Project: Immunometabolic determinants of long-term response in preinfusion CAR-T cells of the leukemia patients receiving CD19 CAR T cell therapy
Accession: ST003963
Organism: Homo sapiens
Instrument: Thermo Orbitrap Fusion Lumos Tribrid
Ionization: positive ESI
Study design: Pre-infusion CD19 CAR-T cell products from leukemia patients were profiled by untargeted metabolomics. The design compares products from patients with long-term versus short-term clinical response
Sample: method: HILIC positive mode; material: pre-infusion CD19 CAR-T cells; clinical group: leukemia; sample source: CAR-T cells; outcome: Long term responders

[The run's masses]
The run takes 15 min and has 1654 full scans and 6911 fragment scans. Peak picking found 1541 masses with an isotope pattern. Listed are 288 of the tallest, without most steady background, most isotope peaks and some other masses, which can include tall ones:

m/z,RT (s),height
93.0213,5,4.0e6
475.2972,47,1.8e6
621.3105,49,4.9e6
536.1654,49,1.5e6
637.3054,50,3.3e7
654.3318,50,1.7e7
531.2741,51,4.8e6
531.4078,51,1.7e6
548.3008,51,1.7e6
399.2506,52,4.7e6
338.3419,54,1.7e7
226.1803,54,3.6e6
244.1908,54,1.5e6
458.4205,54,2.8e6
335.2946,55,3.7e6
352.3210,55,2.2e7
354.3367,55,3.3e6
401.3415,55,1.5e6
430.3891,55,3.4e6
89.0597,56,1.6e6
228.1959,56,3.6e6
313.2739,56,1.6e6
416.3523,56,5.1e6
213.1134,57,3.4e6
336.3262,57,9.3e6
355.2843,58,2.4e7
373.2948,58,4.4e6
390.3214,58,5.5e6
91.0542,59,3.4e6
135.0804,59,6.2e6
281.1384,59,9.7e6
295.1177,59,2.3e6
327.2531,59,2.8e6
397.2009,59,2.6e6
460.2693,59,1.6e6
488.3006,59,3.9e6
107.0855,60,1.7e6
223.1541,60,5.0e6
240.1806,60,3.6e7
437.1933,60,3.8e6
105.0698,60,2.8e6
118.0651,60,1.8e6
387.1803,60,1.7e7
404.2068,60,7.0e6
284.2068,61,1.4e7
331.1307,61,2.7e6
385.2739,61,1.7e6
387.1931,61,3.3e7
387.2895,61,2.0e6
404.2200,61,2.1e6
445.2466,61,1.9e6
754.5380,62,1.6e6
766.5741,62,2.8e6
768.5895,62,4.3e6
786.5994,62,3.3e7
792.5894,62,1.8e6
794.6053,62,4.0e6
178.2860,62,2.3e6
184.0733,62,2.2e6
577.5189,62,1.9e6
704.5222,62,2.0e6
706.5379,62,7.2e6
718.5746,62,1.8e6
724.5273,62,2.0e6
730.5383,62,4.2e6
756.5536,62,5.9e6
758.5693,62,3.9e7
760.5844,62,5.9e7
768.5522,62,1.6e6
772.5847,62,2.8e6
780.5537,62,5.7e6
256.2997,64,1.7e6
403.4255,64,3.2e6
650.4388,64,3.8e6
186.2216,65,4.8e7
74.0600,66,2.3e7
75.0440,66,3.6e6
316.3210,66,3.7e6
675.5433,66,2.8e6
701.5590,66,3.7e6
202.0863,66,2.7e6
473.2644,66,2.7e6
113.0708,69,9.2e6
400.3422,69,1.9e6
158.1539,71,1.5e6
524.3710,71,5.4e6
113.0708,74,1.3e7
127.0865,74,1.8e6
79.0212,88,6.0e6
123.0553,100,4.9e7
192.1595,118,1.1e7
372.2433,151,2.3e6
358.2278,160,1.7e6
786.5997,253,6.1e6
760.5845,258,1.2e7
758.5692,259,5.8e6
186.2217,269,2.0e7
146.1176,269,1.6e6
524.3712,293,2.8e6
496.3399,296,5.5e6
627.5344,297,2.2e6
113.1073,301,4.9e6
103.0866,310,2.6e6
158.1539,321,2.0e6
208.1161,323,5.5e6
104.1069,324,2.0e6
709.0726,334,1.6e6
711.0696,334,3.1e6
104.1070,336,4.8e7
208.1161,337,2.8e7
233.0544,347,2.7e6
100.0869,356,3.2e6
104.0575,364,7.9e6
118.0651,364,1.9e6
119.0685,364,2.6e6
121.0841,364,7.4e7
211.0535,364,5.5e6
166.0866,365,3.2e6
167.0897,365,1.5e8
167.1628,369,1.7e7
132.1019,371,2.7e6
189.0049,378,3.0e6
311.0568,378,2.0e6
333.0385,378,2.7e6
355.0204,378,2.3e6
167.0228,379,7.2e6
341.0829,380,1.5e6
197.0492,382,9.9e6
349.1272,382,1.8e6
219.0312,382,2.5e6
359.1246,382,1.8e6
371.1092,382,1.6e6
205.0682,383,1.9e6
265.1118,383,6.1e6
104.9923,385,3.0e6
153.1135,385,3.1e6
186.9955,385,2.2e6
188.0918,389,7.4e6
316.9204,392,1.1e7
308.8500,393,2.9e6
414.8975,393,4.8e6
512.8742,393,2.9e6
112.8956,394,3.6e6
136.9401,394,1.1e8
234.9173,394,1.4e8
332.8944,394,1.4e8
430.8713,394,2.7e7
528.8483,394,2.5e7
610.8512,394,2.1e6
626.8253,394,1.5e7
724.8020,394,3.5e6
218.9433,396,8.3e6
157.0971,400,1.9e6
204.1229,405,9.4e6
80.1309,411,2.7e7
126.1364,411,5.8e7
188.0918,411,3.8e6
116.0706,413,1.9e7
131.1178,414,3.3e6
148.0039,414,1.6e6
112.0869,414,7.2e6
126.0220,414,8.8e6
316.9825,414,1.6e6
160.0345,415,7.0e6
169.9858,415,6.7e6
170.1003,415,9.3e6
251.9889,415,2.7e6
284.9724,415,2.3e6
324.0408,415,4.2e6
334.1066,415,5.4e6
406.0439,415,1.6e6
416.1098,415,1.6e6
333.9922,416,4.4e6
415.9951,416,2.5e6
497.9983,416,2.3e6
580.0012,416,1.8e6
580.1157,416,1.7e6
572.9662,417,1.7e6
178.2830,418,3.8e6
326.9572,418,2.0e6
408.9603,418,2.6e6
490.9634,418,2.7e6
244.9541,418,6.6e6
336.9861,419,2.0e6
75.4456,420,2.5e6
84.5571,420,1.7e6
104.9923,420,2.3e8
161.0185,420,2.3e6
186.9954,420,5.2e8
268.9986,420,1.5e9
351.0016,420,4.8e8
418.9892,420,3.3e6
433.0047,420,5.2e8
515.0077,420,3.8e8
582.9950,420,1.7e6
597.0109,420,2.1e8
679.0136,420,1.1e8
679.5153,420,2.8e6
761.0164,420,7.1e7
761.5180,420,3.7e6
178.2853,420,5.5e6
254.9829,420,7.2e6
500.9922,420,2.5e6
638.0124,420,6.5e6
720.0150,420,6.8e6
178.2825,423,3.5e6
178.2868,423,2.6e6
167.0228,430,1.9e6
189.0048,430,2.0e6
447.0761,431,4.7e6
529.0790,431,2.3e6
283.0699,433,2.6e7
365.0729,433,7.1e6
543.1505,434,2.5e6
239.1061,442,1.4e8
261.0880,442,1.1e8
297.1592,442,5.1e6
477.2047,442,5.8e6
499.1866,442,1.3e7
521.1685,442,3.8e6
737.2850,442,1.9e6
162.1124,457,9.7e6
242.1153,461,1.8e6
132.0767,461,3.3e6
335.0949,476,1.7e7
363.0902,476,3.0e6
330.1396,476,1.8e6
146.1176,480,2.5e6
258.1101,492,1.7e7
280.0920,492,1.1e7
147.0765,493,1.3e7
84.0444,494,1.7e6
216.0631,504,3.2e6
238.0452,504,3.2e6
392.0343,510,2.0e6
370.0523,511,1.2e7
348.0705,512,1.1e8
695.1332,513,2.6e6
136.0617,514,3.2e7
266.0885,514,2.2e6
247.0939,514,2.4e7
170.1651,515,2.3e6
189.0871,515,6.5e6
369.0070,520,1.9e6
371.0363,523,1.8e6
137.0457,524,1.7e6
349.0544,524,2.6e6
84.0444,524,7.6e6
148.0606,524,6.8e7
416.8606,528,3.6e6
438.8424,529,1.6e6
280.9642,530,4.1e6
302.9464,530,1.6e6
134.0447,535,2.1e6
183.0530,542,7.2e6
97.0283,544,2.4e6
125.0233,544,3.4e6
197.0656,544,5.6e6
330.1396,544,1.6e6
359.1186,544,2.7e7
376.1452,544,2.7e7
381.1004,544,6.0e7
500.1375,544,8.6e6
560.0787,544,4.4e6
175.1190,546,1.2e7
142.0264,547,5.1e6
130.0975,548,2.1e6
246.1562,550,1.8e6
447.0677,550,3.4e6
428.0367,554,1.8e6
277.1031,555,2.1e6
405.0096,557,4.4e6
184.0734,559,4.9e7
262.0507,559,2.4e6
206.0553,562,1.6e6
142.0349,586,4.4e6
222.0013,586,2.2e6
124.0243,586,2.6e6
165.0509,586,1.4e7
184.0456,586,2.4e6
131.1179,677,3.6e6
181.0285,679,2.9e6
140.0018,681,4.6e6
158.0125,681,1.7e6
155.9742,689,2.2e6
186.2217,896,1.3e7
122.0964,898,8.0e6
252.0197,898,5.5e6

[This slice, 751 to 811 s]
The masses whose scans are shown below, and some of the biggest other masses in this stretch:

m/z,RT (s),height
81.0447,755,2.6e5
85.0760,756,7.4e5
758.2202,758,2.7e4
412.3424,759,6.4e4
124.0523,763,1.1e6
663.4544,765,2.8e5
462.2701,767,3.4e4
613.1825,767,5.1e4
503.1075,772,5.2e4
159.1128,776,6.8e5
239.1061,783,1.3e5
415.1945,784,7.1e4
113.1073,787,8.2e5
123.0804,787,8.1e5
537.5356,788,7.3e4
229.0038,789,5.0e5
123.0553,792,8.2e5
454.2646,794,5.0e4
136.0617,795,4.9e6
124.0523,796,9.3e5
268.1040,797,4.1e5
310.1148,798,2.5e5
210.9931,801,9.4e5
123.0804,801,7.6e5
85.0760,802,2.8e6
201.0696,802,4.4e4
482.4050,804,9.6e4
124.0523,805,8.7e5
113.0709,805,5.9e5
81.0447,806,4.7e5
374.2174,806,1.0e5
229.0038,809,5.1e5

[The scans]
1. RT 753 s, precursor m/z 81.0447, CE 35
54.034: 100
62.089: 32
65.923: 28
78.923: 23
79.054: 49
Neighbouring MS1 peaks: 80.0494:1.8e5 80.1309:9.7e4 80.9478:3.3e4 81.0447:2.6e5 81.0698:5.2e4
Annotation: C4H5N2+; most likely C4H4N2 as [M+H]+. No structure assigned.

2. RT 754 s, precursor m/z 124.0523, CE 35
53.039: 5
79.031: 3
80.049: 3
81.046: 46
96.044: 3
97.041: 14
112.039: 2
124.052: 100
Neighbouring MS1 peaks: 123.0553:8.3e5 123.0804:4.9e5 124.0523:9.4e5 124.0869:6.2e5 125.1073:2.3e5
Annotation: Losses from the precursor: HCN to 97.041, HNCO to 81.046. Small ions: 96.044 C5H6NO+, 80.049 C5H6N+, 53.039 C4H5+. Tentative formulas, best first: C3H11NO2P+ 0.09. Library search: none.

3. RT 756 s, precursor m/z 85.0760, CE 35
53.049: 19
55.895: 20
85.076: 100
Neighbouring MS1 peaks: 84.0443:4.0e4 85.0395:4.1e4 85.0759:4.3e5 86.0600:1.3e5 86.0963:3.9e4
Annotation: The ion is C4H9N2+. This scan alone may not settle the call.

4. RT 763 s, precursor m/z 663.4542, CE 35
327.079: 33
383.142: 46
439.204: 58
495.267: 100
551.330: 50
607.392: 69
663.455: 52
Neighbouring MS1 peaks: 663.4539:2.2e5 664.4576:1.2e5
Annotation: C42H63O4P, [M+H]+: Tris(2,4-di-tert-butylphenyl)phosphate or an isomer (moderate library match). CC(C)(C)c1ccc(OP(=O)(Oc2ccc(C(C)(C)C)cc2C(C)(C)C)Oc2ccc(C(C)(C)C)cc2C(C)(C)C)c(C(C)(C)C)c1. (Organic phosphoric acids and derivatives).
Peaks: 383.142 C22H24O4P+; 439.204 C26H32O4P+; 495.267 C30H40O4P+; 551.330 C34H48O4P+; 607.392 C38H56O4P+ (loss of C4H8); 663.455 precursor

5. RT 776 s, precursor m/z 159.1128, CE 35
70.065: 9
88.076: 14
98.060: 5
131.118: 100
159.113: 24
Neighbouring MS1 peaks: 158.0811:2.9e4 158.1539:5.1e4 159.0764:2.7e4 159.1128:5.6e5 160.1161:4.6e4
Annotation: The ion is C7H15N2O2+. Class: Diazinanes.
Peaks: 70.065 C4H8N+ (loss of C3H7NO2); 88.076 C4H10NO+ (loss of C3H5NO); 98.060 C5H8NO+ (loss of C2H7NO); 131.118 C6H15N2O+ (loss of CO); 159.113 precursor

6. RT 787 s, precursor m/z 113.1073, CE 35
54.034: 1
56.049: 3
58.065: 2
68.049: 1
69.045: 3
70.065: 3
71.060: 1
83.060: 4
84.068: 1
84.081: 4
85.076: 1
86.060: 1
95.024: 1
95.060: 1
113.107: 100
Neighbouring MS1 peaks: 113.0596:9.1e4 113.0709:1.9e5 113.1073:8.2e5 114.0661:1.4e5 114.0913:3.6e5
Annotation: The ion is C6H13N2+.
Peaks: 54.034 C3H4N+ (loss of C3H9N); 56.049 C3H6N+ (loss of C3H7N); 58.065 C3H8N+ (loss of C3H5N); 68.049 C4H6N+ (loss of C2H7N); 69.045 C3H5N2+ (loss of C3H8); 70.065 C4H8N+ (loss of C2H5N); 71.060 C3H7N2+ (loss of C3H6); 83.060 C4H7N2+ (loss of C2H6); 84.081 C5H10N+ (loss of CH3N); 85.076 C4H9N2+ (loss of C2H4); 113.107 precursor

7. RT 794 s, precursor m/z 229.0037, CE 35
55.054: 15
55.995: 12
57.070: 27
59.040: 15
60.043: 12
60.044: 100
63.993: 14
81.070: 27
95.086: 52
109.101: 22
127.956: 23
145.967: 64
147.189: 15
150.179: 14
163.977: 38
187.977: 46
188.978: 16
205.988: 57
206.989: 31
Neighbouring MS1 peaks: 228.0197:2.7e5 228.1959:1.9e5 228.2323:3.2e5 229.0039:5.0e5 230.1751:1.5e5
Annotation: No confident formula. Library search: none.

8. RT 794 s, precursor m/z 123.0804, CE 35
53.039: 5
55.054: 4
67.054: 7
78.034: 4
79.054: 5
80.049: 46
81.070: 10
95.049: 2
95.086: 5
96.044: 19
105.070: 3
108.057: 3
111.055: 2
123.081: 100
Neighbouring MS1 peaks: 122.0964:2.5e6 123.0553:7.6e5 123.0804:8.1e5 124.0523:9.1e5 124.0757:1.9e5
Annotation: Ion formula probably C8H11O+. This spectrum alone may not be enough to confirm it. The spectrum may be mixed.

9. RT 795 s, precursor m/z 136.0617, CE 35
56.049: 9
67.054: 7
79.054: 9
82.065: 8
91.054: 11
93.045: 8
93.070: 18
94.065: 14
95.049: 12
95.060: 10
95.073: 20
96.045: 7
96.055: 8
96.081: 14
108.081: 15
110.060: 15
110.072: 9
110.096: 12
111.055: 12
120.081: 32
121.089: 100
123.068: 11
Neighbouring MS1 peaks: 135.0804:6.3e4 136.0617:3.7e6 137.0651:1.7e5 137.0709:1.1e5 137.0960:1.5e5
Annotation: The ion is C5H6N5+. This scan alone may not settle the call. Some main peaks are unassigned, so the spectrum may be mixed.

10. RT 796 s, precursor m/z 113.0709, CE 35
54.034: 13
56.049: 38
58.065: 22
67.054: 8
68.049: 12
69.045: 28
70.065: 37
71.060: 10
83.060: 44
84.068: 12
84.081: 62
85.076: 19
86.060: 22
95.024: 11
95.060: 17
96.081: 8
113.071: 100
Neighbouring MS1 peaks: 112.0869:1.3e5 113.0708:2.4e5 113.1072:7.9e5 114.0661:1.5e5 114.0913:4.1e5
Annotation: The ion is C5H9N2O+. The spectrum may be mixed.
Peaks: 54.034 C3H4N+ (loss of C2H5NO); 56.049 C3H6N+ (loss of C2H3NO); 58.065 C3H8N+ (loss of C2HNO); 68.049 C4H6N+ (loss of CH3NO); 69.045 C3H5N2+ (loss of C2H4O); 70.065 C4H8N+ (loss of HNCO); 71.060 C3H7N2+ (loss of C2H2O); 83.060 C4H7N2+ (loss of CH2O); 85.076 C4H9N2+ (loss of CO); 86.060 C4H8NO+ (loss of HCN); 95.060 C5H7N2+ (loss of H2O); 113.071 precursor
Chance of each structure for C5H8N2O [M+H]+: 5% morpholine-4-carbonitrile, N#CN1CCOCC1; 5% OCCn1ccnc1; 90% something else

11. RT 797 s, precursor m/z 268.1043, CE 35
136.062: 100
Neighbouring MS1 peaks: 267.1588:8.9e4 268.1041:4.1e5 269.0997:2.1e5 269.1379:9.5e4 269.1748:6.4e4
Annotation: Ion formula probably C10H14N5O4+.
Peaks: 136.062 C5H6N5+
Chance of each structure for C10H13N5O4 [M+H]+: 12% 2-(hydroxymethyl)-5-(2-imino-1H-purin-9-yl)oxolane-3,4-diol, N=c1nc2c(c[nH]1)ncn2C1OC(CO)C(O)C1O; 6% Adenosine, Nc1ncnc2c1ncn2C1OC(CO)C(O)C1O; 4% 2-(6-aminopurin-9-yl)-5-methoxyoxolane-3,4-diol, COC1OC(n2cnc3c(N)ncnc32)C(O)C1O; 78% something else

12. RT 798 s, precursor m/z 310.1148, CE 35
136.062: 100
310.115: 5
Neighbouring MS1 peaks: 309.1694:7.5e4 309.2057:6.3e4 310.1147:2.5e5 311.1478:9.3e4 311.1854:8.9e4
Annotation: C12H16N5O5+; most likely C12H15N5O5 as [M+H]+. No structure assigned. Class: Purine nucleosides.
Peaks: 136.062 C5H6N5+; 310.115 precursor
Chance of each structure for C12H15N5O5 [M+H]+: 22% CC(=O)OCC1OC(n2cnc3c(N)ncnc32)C(O)C1O; 78% something else

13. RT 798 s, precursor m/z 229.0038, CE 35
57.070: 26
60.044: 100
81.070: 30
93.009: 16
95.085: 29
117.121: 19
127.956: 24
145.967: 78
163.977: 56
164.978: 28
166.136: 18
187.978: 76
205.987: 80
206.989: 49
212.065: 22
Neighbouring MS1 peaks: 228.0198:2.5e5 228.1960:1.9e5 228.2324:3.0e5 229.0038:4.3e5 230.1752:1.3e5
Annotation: No confident formula. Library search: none.

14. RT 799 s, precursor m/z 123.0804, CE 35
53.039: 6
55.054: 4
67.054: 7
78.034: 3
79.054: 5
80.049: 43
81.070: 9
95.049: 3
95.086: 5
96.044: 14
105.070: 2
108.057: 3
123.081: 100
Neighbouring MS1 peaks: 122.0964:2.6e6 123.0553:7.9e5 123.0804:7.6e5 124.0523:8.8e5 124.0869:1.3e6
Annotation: Ion formula probably C8H11O+. This spectrum alone may not be enough to confirm it. The spectrum may be mixed.

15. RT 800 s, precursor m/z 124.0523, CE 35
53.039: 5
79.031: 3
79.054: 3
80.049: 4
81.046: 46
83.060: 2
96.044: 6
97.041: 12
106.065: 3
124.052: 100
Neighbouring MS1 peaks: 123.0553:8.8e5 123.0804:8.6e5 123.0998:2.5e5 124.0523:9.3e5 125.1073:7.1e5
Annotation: Losses from the precursor: HCN to 97.041, HNCO to 81.046. Small ions: 96.044 C5H6NO+, 80.049 C5H6N+, 79.054 C6H7+, 53.039 C4H5+. Tentative formulas, best first: C3H11NO2P+ 0.08. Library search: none.

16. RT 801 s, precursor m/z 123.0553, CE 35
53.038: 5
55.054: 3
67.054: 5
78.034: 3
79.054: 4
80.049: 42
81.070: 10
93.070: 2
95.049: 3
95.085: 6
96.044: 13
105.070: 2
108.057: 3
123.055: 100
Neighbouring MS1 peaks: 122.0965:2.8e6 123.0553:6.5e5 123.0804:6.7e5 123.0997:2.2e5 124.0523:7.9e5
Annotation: Likely Nicotinamide, NC(=O)c1cccnc1 or a close isomer (C6H6N2O, [M+H]+). Class: Pyridines and derivatives. The spectrum may be mixed.
Peaks: 53.038 C4H5+ (loss of C2H2N2O); 55.054 C4H7+ (loss of C2N2O); 67.054 C5H7+ (loss of CN2O); 78.034 C5H4N+ (loss of CH3NO); 80.049 C5H6N+ (loss of HNCO); 96.044 C5H6NO+ (loss of HCN); 123.055 precursor
Chance of each structure for C6H6N2O [M+H]+: 45% Nicotinamide, NC(=O)c1cccnc1; 55% something else

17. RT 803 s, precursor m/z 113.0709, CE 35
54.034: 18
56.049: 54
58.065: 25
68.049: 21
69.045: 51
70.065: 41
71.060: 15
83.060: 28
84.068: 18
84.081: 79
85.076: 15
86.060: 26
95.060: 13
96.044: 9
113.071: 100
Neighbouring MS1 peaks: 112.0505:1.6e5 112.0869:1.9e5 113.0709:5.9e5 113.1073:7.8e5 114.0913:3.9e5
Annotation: The ion is C5H9N2O+. The spectrum may be mixed.
Peaks: 54.034 C3H4N+ (loss of C2H5NO); 56.049 C3H6N+ (loss of C2H3NO); 58.065 C3H8N+ (loss of C2HNO); 68.049 C4H6N+ (loss of CH3NO); 69.045 C3H5N2+ (loss of C2H4O); 70.065 C4H8N+ (loss of HNCO); 71.060 C3H7N2+ (loss of C2H2O); 83.060 C4H7N2+ (loss of CH2O); 85.076 C4H9N2+ (loss of CO); 86.060 C4H8NO+ (loss of HCN); 95.060 C5H7N2+ (loss of H2O); 96.044 C5H6NO+ (loss of NH3); 113.071 precursor
Chance of each structure for C5H8N2O [M+H]+: 5% morpholine-4-carbonitrile, N#CN1CCOCC1; 5% OCCn1ccnc1; 90% something else

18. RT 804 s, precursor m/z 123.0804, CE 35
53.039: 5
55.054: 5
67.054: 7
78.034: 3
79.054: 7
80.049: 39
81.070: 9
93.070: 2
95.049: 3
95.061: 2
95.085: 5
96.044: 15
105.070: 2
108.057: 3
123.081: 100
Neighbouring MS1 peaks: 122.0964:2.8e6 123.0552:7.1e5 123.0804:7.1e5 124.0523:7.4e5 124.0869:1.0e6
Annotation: Ion formula probably C8H11O+. This spectrum alone may not be enough to confirm it. The spectrum may be mixed.

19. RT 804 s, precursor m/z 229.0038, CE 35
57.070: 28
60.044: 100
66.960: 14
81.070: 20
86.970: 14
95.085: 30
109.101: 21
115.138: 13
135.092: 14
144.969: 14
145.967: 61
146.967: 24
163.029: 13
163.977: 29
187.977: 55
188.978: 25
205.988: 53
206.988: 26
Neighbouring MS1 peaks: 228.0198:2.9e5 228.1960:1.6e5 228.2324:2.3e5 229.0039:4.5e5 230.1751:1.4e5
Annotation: No confident formula. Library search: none.

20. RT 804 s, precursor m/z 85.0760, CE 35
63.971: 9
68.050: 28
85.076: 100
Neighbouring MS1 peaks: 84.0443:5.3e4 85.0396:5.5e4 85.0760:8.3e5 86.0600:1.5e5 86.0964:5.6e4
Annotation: C4H9N2+; most likely C4H8N2 as [M+H]+. No structure assigned. This scan alone may not settle the call.
Peaks: 68.050 C4H6N+ (loss of NH3); 85.076 precursor

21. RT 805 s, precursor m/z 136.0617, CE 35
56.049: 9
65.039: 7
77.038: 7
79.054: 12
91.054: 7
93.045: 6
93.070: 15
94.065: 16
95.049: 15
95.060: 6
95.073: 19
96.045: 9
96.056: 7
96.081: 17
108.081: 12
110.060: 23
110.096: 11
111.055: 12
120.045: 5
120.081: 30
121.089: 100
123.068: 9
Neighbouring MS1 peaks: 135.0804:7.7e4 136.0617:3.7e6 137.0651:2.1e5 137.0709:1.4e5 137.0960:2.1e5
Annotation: The ion is C5H6N5+. This scan alone may not settle the call. Some main peaks are unassigned, so the spectrum may be mixed.

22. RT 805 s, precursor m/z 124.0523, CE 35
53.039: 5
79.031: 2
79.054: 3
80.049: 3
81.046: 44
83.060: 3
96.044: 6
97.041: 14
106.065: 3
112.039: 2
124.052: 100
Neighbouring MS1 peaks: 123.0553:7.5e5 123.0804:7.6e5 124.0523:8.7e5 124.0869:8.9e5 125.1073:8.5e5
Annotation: Losses from the precursor: HCN to 97.041, HNCO to 81.046. Small ions: 96.044 C5H6NO+, 80.049 C5H6N+, 79.054 C6H7+, 53.039 C4H5+. Tentative formulas, best first: C3H11NO2P+ 0.09. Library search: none. The spectrum may be mixed.

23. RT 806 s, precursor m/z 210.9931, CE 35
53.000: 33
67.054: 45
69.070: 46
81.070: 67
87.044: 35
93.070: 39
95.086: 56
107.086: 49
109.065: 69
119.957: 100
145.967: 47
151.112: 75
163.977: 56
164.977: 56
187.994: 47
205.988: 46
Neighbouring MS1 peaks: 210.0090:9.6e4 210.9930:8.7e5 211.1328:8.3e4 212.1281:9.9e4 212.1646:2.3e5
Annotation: Likely inorganic or metal-containing ion. This scan alone may not settle the call.

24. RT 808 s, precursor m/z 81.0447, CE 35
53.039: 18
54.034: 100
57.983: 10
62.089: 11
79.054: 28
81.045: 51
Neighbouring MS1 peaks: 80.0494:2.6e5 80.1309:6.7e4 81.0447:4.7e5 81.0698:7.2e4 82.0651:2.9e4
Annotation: Losses from the precursor: HCN to 54.034. Small ions: 54.034 C3H4N+, 53.039 C4H5+. Tentative formulas, best first: C4H5N2+ 0.56. If right, neutral C4H4N2, [M+H]+. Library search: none.

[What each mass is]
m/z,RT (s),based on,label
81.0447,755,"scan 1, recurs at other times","probably C4H4N2 [M+H]+ (perhaps background, or a peak's tail)"
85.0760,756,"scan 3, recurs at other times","probably C4H9N2+ (perhaps background, or a peak's tail)"
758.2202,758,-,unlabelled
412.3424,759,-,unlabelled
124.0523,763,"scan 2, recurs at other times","unlabelled (perhaps background, or a peak's tail)"
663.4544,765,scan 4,"tentatively Tris(2,4-di-tert-butylphenyl)phosphate or an isomer, C42H63O4P [M+H]+, usually a lab contaminant"
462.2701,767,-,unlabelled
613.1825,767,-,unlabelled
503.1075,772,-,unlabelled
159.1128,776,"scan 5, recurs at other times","C7H15N2O2+ (perhaps background, or a peak's tail)"
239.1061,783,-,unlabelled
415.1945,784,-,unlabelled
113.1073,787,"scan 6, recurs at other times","C6H13N2+ (perhaps background, or a peak's tail)"
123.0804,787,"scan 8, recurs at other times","tentatively C8H11O+ (the spectrum may be mixed) (perhaps background, or a peak's tail)"
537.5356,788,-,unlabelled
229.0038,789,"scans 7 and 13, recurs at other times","unlabelled (perhaps background, or a peak's tail)"
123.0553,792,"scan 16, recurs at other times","likely Nicotinamide or an isomer, C6H6N2O [M+H]+ (the spectrum may be mixed) (perhaps background, or a peak's tail)"
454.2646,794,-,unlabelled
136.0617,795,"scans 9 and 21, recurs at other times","probably C5H6N5+ (the spectrum may be mixed) (perhaps background, or a peak's tail)"
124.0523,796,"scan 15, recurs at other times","unlabelled (perhaps background, or a peak's tail)"
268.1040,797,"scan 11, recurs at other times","tentatively C10H14N5O4+ (perhaps background, or a peak's tail)"
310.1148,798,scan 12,probably C12H15N5O5 [M+H]+
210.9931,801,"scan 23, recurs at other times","probably an inorganic or metal-containing ion (perhaps background, or a peak's tail)"
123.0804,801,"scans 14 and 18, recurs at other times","tentatively C8H11O+ (the spectrum may be mixed) (perhaps background, or a peak's tail)"
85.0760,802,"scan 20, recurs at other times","probably C4H8N2 [M+H]+ (perhaps background, or a peak's tail)"
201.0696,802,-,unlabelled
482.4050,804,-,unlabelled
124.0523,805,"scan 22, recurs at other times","unlabelled (perhaps background, or a peak's tail)"
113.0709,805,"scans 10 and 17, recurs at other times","C5H9N2O+ (the spectrum may be mixed) (perhaps background, or a peak's tail)"
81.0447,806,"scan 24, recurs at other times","unlabelled (perhaps background, or a peak's tail)"
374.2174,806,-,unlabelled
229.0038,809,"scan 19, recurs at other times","unlabelled (perhaps background, or a peak's tail)"